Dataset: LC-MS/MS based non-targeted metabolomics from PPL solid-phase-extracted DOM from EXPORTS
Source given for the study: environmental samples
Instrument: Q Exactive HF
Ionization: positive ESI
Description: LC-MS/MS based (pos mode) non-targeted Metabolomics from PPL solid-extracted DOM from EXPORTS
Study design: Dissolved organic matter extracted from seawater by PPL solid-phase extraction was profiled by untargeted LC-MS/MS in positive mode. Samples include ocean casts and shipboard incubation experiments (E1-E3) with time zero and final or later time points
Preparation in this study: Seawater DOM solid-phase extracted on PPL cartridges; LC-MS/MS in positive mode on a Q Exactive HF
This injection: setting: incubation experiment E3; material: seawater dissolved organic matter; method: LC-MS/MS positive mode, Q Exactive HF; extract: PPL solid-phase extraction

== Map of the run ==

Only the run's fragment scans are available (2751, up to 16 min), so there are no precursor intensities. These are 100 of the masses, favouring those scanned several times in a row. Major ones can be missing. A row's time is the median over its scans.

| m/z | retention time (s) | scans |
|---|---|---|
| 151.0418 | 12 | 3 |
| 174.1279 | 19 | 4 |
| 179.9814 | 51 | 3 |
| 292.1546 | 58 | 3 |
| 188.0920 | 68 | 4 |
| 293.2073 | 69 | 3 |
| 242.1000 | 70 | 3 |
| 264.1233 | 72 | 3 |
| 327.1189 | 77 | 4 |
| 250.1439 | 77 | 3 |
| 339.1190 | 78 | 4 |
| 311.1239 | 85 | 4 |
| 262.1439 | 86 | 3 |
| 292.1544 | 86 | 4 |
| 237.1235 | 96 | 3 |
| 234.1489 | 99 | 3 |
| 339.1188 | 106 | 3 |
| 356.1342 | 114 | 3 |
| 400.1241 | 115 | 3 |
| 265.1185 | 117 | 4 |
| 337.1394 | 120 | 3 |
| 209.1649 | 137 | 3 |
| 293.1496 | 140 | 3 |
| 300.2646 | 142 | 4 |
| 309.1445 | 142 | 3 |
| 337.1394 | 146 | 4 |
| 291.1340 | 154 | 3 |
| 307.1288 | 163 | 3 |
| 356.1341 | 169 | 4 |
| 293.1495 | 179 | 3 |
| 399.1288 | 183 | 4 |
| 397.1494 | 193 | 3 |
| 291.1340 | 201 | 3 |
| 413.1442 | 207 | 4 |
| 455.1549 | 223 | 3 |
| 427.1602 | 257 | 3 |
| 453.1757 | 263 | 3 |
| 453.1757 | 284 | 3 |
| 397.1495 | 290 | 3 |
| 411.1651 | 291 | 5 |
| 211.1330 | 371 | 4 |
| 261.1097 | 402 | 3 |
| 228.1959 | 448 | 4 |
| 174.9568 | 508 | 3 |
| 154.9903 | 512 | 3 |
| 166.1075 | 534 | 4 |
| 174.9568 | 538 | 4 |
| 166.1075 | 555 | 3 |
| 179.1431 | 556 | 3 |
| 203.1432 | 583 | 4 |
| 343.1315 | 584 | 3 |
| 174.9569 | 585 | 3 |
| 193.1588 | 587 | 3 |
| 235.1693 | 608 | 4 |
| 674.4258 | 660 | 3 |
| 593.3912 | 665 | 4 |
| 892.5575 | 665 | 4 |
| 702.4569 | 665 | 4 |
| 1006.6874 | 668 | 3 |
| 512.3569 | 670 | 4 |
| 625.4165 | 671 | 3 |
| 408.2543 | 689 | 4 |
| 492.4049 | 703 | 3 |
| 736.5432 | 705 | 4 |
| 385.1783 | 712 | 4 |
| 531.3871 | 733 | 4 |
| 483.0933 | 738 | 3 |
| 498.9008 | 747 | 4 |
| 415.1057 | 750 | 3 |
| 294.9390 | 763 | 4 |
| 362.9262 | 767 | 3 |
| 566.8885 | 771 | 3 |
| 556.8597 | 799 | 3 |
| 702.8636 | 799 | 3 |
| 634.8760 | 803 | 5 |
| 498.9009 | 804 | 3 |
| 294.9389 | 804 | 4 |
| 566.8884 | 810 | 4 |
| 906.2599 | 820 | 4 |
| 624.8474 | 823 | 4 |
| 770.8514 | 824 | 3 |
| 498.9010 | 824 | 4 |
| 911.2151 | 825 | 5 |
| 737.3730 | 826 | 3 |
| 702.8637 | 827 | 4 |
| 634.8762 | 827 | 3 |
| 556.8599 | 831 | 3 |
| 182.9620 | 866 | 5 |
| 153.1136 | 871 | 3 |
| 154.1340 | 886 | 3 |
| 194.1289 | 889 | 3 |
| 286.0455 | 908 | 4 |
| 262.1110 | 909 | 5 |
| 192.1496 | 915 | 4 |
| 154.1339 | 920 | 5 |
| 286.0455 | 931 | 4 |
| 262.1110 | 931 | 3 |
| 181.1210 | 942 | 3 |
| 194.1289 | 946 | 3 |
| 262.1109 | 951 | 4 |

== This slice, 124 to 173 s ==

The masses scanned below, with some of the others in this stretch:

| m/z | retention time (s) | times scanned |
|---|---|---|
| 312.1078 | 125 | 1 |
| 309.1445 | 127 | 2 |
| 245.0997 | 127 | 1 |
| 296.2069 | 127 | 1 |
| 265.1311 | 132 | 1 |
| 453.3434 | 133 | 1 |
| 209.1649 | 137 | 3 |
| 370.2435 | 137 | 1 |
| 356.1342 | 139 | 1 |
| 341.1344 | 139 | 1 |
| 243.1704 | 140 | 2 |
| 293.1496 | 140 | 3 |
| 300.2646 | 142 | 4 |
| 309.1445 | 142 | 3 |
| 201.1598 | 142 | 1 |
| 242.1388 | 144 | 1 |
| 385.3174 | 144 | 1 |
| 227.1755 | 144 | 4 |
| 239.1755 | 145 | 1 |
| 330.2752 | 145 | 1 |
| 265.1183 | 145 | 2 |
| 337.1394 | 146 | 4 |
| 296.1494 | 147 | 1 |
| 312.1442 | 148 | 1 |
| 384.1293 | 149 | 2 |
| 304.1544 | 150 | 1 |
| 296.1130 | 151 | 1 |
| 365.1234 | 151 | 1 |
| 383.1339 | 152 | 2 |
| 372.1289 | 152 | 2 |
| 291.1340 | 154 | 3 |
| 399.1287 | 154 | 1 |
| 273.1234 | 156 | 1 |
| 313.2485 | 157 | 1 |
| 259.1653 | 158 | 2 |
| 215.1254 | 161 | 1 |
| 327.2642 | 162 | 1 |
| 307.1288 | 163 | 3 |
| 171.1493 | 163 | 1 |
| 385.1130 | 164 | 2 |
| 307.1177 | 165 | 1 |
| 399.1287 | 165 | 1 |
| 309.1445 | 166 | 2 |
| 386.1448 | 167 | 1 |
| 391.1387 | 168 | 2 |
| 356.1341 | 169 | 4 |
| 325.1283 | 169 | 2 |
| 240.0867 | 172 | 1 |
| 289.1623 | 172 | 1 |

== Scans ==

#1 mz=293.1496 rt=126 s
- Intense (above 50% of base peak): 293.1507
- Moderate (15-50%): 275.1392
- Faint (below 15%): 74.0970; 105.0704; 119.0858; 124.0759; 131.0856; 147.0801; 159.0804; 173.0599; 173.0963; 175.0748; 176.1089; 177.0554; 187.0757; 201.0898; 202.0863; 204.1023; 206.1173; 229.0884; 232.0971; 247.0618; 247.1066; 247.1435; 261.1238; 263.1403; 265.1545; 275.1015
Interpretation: Ion formula C15H21N2O4+; adduct and structure open. (p = 0.94).
Candidates for C15H20N2O4 [M+H]+, with the chance of each:
  Epiderstatin, CC1CC(C)C(O)=NC1=CC(=O)CC1CC(=O)N=C(O)C1: 0.28
  not listed: 0.72
Fragment ions:
  74.0970 = C4H12N+
  105.0704 = C8H9+
  119.0858 = C9H11+
  124.0759 = C7H10NO+
  131.0856 = C10H11+
  147.0801 = C10H11O+
  159.0804 = C11H11O+
  173.0599 = C11H9O2+
  173.0963 = C12H13O+
  177.0554 = C10H9O3+
  187.0757 = C12H11O2+
  202.0863 = C12H12NO2+ (loss of C3H9NO2)
  204.1023 = C12H14NO2+ (loss of C3H7NO2)
  206.1173 = C12H16NO2+ (loss of C3H5NO2)
  232.0971 = C13H14NO3+ (loss of C2H7NO)
  261.1238 = C14H17N2O3+ (loss of CH4O)
  263.1403 = C14H19N2O3+ (loss of CH2O)
  275.1392 = C15H19N2O3+ (loss of H2O)
  293.1507 = C15H21N2O4+ precursor

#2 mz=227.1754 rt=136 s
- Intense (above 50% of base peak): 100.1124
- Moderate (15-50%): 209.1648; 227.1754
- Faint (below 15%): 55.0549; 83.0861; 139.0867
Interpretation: Ion formula C12H23N2O2+; adduct and structure open. (p = 1.00).
Fragment ions:
  55.0549 = C4H7+
  83.0861 = C6H11+
  100.1124 = C6H14N+
  209.1648 = C12H21N2O+ (loss of H2O)
  227.1754 = C12H23N2O2+ precursor

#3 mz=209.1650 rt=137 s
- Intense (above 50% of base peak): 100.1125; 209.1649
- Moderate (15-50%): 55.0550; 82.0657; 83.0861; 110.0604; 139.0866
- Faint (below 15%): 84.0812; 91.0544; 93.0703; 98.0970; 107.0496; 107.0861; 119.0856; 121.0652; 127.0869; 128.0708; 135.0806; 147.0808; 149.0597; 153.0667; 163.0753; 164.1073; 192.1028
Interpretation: Ion formula C12H21N2O+; adduct and structure open. (p = 1.00).
Fragment ions:
  55.0550 = C4H7+
  82.0657 = C5H8N+
  83.0861 = C6H11+
  84.0812 = C5H10N+
  100.1125 = C6H14N+
  110.0604 = C6H8NO+ (loss of C6H13N)
  127.0869 = C6H11N2O+ (loss of C6H10)
  139.0866 = C7H11N2O+ (loss of C5H10)
  209.1649 = C12H21N2O+ precursor

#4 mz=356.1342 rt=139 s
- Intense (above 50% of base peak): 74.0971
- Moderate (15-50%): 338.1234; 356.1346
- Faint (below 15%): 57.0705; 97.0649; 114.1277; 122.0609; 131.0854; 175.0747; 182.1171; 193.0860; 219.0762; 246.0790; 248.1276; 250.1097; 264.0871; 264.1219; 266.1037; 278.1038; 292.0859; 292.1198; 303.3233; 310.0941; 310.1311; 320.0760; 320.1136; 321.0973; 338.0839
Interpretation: Ion formula C16H22NO8+; adduct and structure open. (p = 0.94).
Fragment ions:
  57.0705 = C4H9+
  74.0971 = C4H12N+
  97.0649 = C6H9O+
  114.1277 = C7H16N+
  122.0609 = C7H8NO+
  131.0854 = C10H11+
  193.0860 = C11H13O3+
  264.0871 = C13H14NO5+ (loss of C3H8O3)
  266.1037 = C13H16NO5+ (loss of C3H6O3)
  278.1038 = C14H16NO5+ (loss of C2H6O3)
  292.1198 = C15H18NO5+ (loss of CH2O2 + H2O)
  310.0941 = C14H16NO7+ (loss of C2H6O)
  320.1136 = C16H18NO6+ (loss of 2 H2O)
  321.0973 = C16H17O7+ (loss of H2O + NH3)
  338.1234 = C16H20NO7+ (loss of H2O)
  356.1346 = C16H22NO8+ precursor

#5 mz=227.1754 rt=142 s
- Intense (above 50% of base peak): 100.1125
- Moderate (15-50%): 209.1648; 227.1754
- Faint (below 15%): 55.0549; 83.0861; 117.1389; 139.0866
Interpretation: Ion formula C12H23N2O2+; adduct and structure open. (p = 1.00).
Fragment ions:
  55.0549 = C4H7+
  83.0861 = C6H11+
  100.1125 = C6H14N+
  209.1648 = C12H21N2O+ (loss of H2O)
  227.1754 = C12H23N2O2+ precursor

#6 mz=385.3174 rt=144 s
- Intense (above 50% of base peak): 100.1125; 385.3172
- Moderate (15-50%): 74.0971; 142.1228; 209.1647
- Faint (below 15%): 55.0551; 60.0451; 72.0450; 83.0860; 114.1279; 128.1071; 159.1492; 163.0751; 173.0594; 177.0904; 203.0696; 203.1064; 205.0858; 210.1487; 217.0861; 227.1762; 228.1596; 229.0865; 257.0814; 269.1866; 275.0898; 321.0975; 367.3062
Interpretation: C20H41N4O3+; most likely C20H40N4O3 as [M+H]+. No structure assigned. (p = 0.92).
Fragment ions:
  72.0450 = C3H6NO+
  74.0971 = C4H12N+
  83.0860 = C6H11+
  100.1125 = C6H14N+
  114.1279 = C7H16N+
  128.1071 = C7H14NO+
  142.1228 = C8H16NO+
  159.1492 = C8H19N2O+
  173.0594 = C11H9O2+
  205.0858 = C12H13O3+
  209.1647 = C12H21N2O+
  210.1487 = C12H20NO2+
  227.1762 = C12H23N2O2+
  269.1866 = C14H25N2O3+
  385.3172 = C20H41N4O3+ precursor

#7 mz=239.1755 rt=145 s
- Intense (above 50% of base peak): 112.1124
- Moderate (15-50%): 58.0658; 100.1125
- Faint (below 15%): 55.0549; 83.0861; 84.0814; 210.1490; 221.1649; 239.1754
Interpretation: Ion formula C13H23N2O2+; adduct and structure open. (p = 0.99).
Fragment ions:
  58.0658 = C3H8N+
  100.1125 = C6H14N+
  112.1124 = C7H14N+
  221.1649 = C13H21N2O+ (loss of H2O)
  239.1754 = C13H23N2O2+ precursor

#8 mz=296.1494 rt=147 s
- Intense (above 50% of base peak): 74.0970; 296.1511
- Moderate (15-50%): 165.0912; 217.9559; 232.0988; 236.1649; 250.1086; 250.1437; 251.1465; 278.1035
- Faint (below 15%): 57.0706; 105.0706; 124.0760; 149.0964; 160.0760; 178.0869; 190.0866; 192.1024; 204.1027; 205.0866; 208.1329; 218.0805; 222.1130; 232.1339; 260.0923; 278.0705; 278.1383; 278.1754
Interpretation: C15H22NO5+; most likely C15H21NO5 as [M+H]+. No structure assigned. (p = 0.90).
Fragment ions:
  57.0706 = C4H9+
  74.0970 = C4H12N+
  105.0706 = C8H9+
  124.0760 = C7H10NO+
  149.0964 = C10H13O+
  160.0760 = C10H10NO+
  165.0912 = C10H13O2+
  178.0869 = C10H12NO2+
  190.0866 = C11H12NO2+
  192.1024 = C11H14NO2+
  204.1027 = C12H14NO2+ (loss of C3H8O3)
  205.0866 = C12H13O3+ (loss of C3H9NO2)
  208.1329 = C12H18NO2+ (loss of C3H4O3)
  222.1130 = C12H16NO3+ (loss of C3H6O2)
  232.1339 = C14H18NO2+ (loss of CH2O2 + H2O)
  250.1086 = C13H16NO4+ (loss of C2H6O)
  250.1437 = C14H20NO3+ (loss of CH2O2)
  296.1511 = C15H22NO5+ precursor

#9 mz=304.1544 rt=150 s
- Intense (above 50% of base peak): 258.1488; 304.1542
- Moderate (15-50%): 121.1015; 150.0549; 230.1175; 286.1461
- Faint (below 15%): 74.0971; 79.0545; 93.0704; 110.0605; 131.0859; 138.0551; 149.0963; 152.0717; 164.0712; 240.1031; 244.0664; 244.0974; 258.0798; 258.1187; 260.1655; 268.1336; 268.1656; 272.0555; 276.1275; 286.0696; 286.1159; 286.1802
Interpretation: C17H22NO4+; most likely C17H21NO4 as [M+H]+. No structure assigned. (p = 0.95).
Fragment ions:
  74.0971 = C4H12N+
  79.0545 = C6H7+
  93.0704 = C7H9+
  110.0605 = C6H8NO+
  121.1015 = C9H13+
  131.0859 = C10H11+
  138.0551 = C7H8NO2+
  149.0963 = C10H13O+
  150.0549 = C8H8NO2+
  152.0717 = C8H10NO2+
  230.1175 = C14H16NO2+ (loss of C3H6O2)
  240.1031 = C15H14NO2+
  244.0974 = C14H14NO3+ (loss of C3H8O)
  258.1488 = C16H20NO2+ (loss of CH2O2)
  260.1655 = C16H22NO2+ (loss of CO2)
  268.1336 = C17H18NO2+ (loss of 2 H2O)
  304.1542 = C17H22NO4+ precursor

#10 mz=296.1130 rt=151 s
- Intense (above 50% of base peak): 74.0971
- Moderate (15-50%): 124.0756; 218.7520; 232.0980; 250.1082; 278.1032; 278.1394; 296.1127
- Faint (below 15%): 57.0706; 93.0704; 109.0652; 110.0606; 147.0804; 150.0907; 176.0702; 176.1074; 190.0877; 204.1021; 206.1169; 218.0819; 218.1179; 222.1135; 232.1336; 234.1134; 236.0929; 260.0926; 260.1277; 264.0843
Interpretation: C14H18NO6+; most likely C14H17NO6 as [M+H]+. No structure assigned. (p = 0.74).
Candidates for C14H17NO6 [M+H]+, with the chance of each:
  O=C(O)CCC(C(=O)O)N1C(=O)C2C3CCC(C3)C2C1=O: 0.10
  not listed: 0.90
Fragment ions:
  57.0706 = C4H9+
  74.0971 = C4H12N+
  93.0704 = C7H9+
  109.0652 = C7H9O+
  110.0606 = C6H8NO+
  124.0756 = C7H10NO+
  147.0804 = C10H11O+
  176.0702 = C10H10NO2+
  176.1074 = C11H14NO+
  190.0877 = C11H12NO2+
  204.1021 = C12H14NO2+ (loss of C2H4O4)
  218.0819 = C12H12NO3+ (loss of C2H6O3)
  218.1179 = C13H16NO2+ (loss of CH2O4)
  222.1135 = C12H16NO3+ (loss of C2H2O3)
  232.0980 = C13H14NO3+ (loss of CH2O2 + H2O)
  234.1134 = C13H16NO3+ (loss of CH2O3)
  236.0929 = C12H14NO4+ (loss of C2H4O2)
  250.1082 = C13H16NO4+ (loss of CH2O2)
  260.0926 = C14H14NO4+ (loss of 2 H2O)
  278.1032 = C14H16NO5+ (loss of H2O)
  296.1127 = C14H18NO6+ precursor

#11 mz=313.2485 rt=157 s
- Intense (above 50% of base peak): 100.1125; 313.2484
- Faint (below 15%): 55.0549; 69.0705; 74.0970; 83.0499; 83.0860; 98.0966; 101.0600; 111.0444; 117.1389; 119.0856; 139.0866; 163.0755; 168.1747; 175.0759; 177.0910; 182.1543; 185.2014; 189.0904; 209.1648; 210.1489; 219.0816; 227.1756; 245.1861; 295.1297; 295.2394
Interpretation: C17H33N2O3+; most likely C17H32N2O3 as [M+H]+. No structure assigned. (p = 0.88).
Candidates for C17H32N2O3 [M+H]+, with the chance of each:
  O=C(O)CCCCC(=O)NCCCCCCNC1CCCC1 (in silico): 0.17
  not listed: 0.83
Fragment ions:
  55.0549 = C4H7+
  83.0860 = C6H11+
  100.1125 = C6H14N+
  117.1389 = C6H17N2+
  168.1747 = C11H22N+
  185.2014 = C11H25N2+
  209.1648 = C12H21N2O+
  210.1489 = C12H20NO2+
  227.1756 = C12H23N2O2+ (loss of C5H10O)
  245.1861 = C12H25N2O3+ (loss of C5H8)
  313.2484 = C17H33N2O3+ precursor

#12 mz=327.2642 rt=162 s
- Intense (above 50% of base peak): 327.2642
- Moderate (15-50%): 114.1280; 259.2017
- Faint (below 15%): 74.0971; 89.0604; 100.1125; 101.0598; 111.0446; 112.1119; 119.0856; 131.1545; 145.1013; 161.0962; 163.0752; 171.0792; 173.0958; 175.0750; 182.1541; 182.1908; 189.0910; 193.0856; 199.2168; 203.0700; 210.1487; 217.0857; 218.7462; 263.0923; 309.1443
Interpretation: Ion formula C18H35N2O3+; adduct and structure open. (p = 0.99).
Fragment ions:
  74.0971 = C4H12N+
  100.1125 = C6H14N+
  111.0446 = C6H7O2+
  114.1280 = C7H16N+
  131.1545 = C7H19N2+
  175.0750 = C11H11O2+
  182.1541 = C11H20NO+
  182.1908 = C12H24N+
  199.2168 = C12H27N2+
  210.1487 = C12H20NO2+
  259.2017 = C13H27N2O3+ (loss of C5H8)
  327.2642 = C18H35N2O3+ precursor

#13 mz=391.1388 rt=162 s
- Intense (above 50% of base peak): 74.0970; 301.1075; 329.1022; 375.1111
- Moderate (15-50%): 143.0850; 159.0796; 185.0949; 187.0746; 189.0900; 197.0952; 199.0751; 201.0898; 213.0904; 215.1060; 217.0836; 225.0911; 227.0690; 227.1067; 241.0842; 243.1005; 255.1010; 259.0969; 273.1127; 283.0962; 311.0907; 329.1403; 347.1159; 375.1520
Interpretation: Ion formula C20H23O8+; adduct and structure open. This scan alone may not settle the call.

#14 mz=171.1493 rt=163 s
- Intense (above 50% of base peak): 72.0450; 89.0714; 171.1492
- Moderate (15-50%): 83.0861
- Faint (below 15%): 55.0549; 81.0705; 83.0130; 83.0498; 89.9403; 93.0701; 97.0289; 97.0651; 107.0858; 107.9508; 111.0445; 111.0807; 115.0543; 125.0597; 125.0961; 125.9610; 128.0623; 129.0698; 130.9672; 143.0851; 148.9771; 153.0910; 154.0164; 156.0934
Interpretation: C9H19N2O+; most likely C9H18N2O as [M+H]+. No structure assigned. (p = 0.86).
Candidates for C9H18N2O [M+H]+, with the chance of each:
  3-Cyclohexyl-1,1-dimethylurea, CN(C)C(=O)NC1CCCCC1: 0.23
  not listed: 0.77
Fragment ions:
  55.0549 = C4H7+
  72.0450 = C3H6NO+ (loss of C6H13N)
  83.0861 = C6H11+ (loss of C3H8N2O)
  89.0714 = C3H9N2O+ (loss of C6H10)
  93.0701 = C7H9+
  97.0651 = C6H9O+ (loss of C3H10N2)
  107.0858 = C8H11+
  111.0807 = C7H11O+ (loss of C2H8N2)
  125.0961 = C8H13O+ (loss of CH6N2)
  171.1492 = C9H19N2O+ precursor

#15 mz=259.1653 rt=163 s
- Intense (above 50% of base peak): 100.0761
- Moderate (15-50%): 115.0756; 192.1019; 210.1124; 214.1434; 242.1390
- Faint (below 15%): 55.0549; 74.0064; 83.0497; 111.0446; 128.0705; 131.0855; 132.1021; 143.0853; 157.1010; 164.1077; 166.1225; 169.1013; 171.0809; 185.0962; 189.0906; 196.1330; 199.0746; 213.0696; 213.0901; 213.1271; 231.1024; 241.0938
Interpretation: C12H23N2O4+; most likely C12H22N2O4 as [M+H]+. No structure assigned. (p = 0.77).
Fragment ions:
  100.0761 = C5H10NO+
  111.0446 = C6H7O2+
  115.0756 = C6H11O2+
  128.0705 = C6H10NO2+
  132.1021 = C6H14NO2+
  143.0853 = C11H11+
  164.1077 = C10H14NO+
  166.1225 = C10H16NO+ (loss of C2H7NO3)
  192.1019 = C11H14NO2+
  196.1330 = C11H18NO2+ (loss of CH5NO2)
  210.1124 = C11H16NO3+
  242.1390 = C12H20NO4+ (loss of NH3)

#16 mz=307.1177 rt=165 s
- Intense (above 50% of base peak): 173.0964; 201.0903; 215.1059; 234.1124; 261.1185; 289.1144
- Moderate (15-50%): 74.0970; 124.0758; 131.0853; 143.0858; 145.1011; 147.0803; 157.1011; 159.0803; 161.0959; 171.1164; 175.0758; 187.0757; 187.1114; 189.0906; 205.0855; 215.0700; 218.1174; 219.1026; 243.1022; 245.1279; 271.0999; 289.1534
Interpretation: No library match. No confident formula. Losses from the precursor: CH2O2 + H2O to 243.1022, C5H8O4 to 175.0758, C6H8O6 to 131.0853. Low-mass fragments fit 143.0858 C11H11+, 124.0758 C7H10NO+, 74.0970 C4H12N+.

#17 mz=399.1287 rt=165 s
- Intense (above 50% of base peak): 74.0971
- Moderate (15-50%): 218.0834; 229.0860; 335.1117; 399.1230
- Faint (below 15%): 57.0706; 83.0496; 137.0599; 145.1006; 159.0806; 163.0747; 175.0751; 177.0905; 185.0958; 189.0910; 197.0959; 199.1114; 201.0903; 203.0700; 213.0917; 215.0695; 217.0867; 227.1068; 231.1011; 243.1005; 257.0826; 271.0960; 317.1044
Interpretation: Best ion formula, uncertain: C18H23O10+. This scan alone may not settle the call.

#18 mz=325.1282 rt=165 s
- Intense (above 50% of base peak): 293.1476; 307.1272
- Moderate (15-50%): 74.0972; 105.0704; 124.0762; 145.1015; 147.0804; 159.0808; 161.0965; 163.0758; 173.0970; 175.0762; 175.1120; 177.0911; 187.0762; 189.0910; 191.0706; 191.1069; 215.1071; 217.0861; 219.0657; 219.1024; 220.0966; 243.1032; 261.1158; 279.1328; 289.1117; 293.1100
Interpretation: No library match. No confident formula. Losses from the precursor: C6H10O5 to 163.0758. Low-mass fragments fit 147.0804 C10H11O+, 145.1015 C11H13+, 124.0762 C7H10NO+, 105.0704 C8H9+.

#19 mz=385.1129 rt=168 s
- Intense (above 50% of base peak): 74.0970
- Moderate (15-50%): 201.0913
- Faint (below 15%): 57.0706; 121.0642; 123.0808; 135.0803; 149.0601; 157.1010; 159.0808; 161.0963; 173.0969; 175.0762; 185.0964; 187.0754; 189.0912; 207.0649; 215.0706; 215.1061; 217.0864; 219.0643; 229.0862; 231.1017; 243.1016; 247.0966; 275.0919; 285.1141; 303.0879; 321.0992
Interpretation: Best ion formula, uncertain: C17H21O10+. (p = 0.63).
Fragment ions:
  57.0706 = C4H9+
  121.0642 = C8H9O+
  123.0808 = C8H11O+
  135.0803 = C9H11O+
  149.0601 = C9H9O2+
  157.1010 = C12H13+
  159.0808 = C11H11O+
  161.0963 = C11H13O+
  173.0969 = C12H13O+
  175.0762 = C11H11O2+
  185.0964 = C13H13O+
  187.0754 = C12H11O2+
  189.0912 = C12H13O2+
  201.0913 = C13H13O2+
  207.0649 = C11H11O4+
  215.0706 = C13H11O3+
  217.0864 = C13H13O3+
  229.0862 = C14H13O3+
  231.1017 = C14H15O3+
  243.1016 = C15H15O3+
  247.0966 = C14H15O4+
  275.0919 = C15H15O5+
  303.0879 = C16H15O6+

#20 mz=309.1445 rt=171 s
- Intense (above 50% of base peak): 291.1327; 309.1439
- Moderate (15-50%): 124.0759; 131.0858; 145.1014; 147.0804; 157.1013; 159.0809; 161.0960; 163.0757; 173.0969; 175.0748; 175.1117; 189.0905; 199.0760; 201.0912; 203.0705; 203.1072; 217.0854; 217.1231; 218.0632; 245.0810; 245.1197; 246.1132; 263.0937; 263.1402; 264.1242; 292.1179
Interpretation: Ion formula C15H21N2O5+; adduct and structure open. This scan alone may not settle the call. (p = 0.97).
Fragment ions:
  124.0759 = C7H10NO+
  131.0858 = C10H11+
  145.1014 = C11H13+
  147.0804 = C10H11O+
  157.1013 = C12H13+
  159.0809 = C11H11O+
  161.0960 = C11H13O+
  163.0757 = C10H11O2+
  173.0969 = C12H13O+
  175.1117 = C12H15O+
  199.0760 = C13H11O2+
  201.0912 = C13H13O2+
  203.0705 = C12H11O3+
  203.1072 = C13H15O2+
  217.1231 = C14H17O2+ (loss of CH4N2O3)
  245.0810 = C14H13O4+
  246.1132 = C14H16NO3+ (loss of CH5NO2)
  263.1402 = C14H19N2O3+ (loss of CH2O2)
  264.1242 = C14H18NO4+ (loss of CH3NO)
  292.1179 = C15H18NO5+ (loss of NH3)
  309.1439 = C15H21N2O5+ precursor

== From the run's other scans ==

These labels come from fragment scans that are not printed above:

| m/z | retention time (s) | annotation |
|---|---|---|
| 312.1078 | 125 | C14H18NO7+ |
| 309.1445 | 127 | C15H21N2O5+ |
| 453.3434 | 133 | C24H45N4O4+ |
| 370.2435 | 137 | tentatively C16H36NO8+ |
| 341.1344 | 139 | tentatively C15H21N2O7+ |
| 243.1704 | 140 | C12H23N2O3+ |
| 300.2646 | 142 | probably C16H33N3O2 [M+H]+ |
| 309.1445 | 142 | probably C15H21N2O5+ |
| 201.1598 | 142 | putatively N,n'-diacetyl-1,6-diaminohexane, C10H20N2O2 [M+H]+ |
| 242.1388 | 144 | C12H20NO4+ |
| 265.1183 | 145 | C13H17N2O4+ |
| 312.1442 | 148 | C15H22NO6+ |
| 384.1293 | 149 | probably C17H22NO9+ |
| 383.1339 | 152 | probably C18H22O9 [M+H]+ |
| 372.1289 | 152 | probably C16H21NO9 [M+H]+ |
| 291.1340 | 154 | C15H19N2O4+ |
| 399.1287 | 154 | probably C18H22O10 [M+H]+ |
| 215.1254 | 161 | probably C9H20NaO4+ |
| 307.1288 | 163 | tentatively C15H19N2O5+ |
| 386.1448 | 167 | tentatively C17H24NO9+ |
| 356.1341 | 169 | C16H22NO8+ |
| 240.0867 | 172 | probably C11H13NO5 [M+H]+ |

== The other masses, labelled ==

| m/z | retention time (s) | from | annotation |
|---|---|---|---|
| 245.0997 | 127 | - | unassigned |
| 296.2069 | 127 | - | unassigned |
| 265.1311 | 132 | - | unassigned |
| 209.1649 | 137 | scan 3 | C12H21N2O+ |
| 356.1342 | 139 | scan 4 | C16H22NO8+ |
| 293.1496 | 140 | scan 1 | C15H21N2O4+ |
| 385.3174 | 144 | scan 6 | probably C20H40N4O3 [M+H]+ |
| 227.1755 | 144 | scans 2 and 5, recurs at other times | C12H23N2O2+ (perhaps background, or a peak's tail) |
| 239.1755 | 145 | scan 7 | C13H23N2O2+ |
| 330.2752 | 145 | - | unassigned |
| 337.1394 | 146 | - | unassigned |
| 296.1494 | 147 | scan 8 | probably C15H21NO5 [M+H]+ |
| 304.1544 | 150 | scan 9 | probably C17H21NO4 [M+H]+ |
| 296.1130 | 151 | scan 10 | probably C14H17NO6 [M+H]+ |
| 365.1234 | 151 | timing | probably [M+H-H2O]+ of the molecule that gives 383.1339 (C18H22O9) |
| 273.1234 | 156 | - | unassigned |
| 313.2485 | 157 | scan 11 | probably C17H32N2O3 [M+H]+ |
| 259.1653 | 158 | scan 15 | probably C12H22N2O4 [M+H]+ |
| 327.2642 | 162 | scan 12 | C18H35N2O3+ |
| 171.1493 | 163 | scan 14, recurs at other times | probably C9H18N2O [M+H]+ (perhaps background, or a peak's tail) |
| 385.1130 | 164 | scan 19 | tentatively C17H21O10+ |
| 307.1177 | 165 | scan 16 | unassigned |
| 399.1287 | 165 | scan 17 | tentatively C18H23O10+ |
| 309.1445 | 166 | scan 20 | probably C15H21N2O5+ |
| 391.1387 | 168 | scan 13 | probably C20H23O8+ |
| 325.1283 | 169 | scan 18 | unassigned |
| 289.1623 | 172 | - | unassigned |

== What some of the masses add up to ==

- At 152 s, 2 masses probably come from one molecule, C18H22O9: 383.1339 [M+H]+ and 365.1234 [M+H-H2O]+.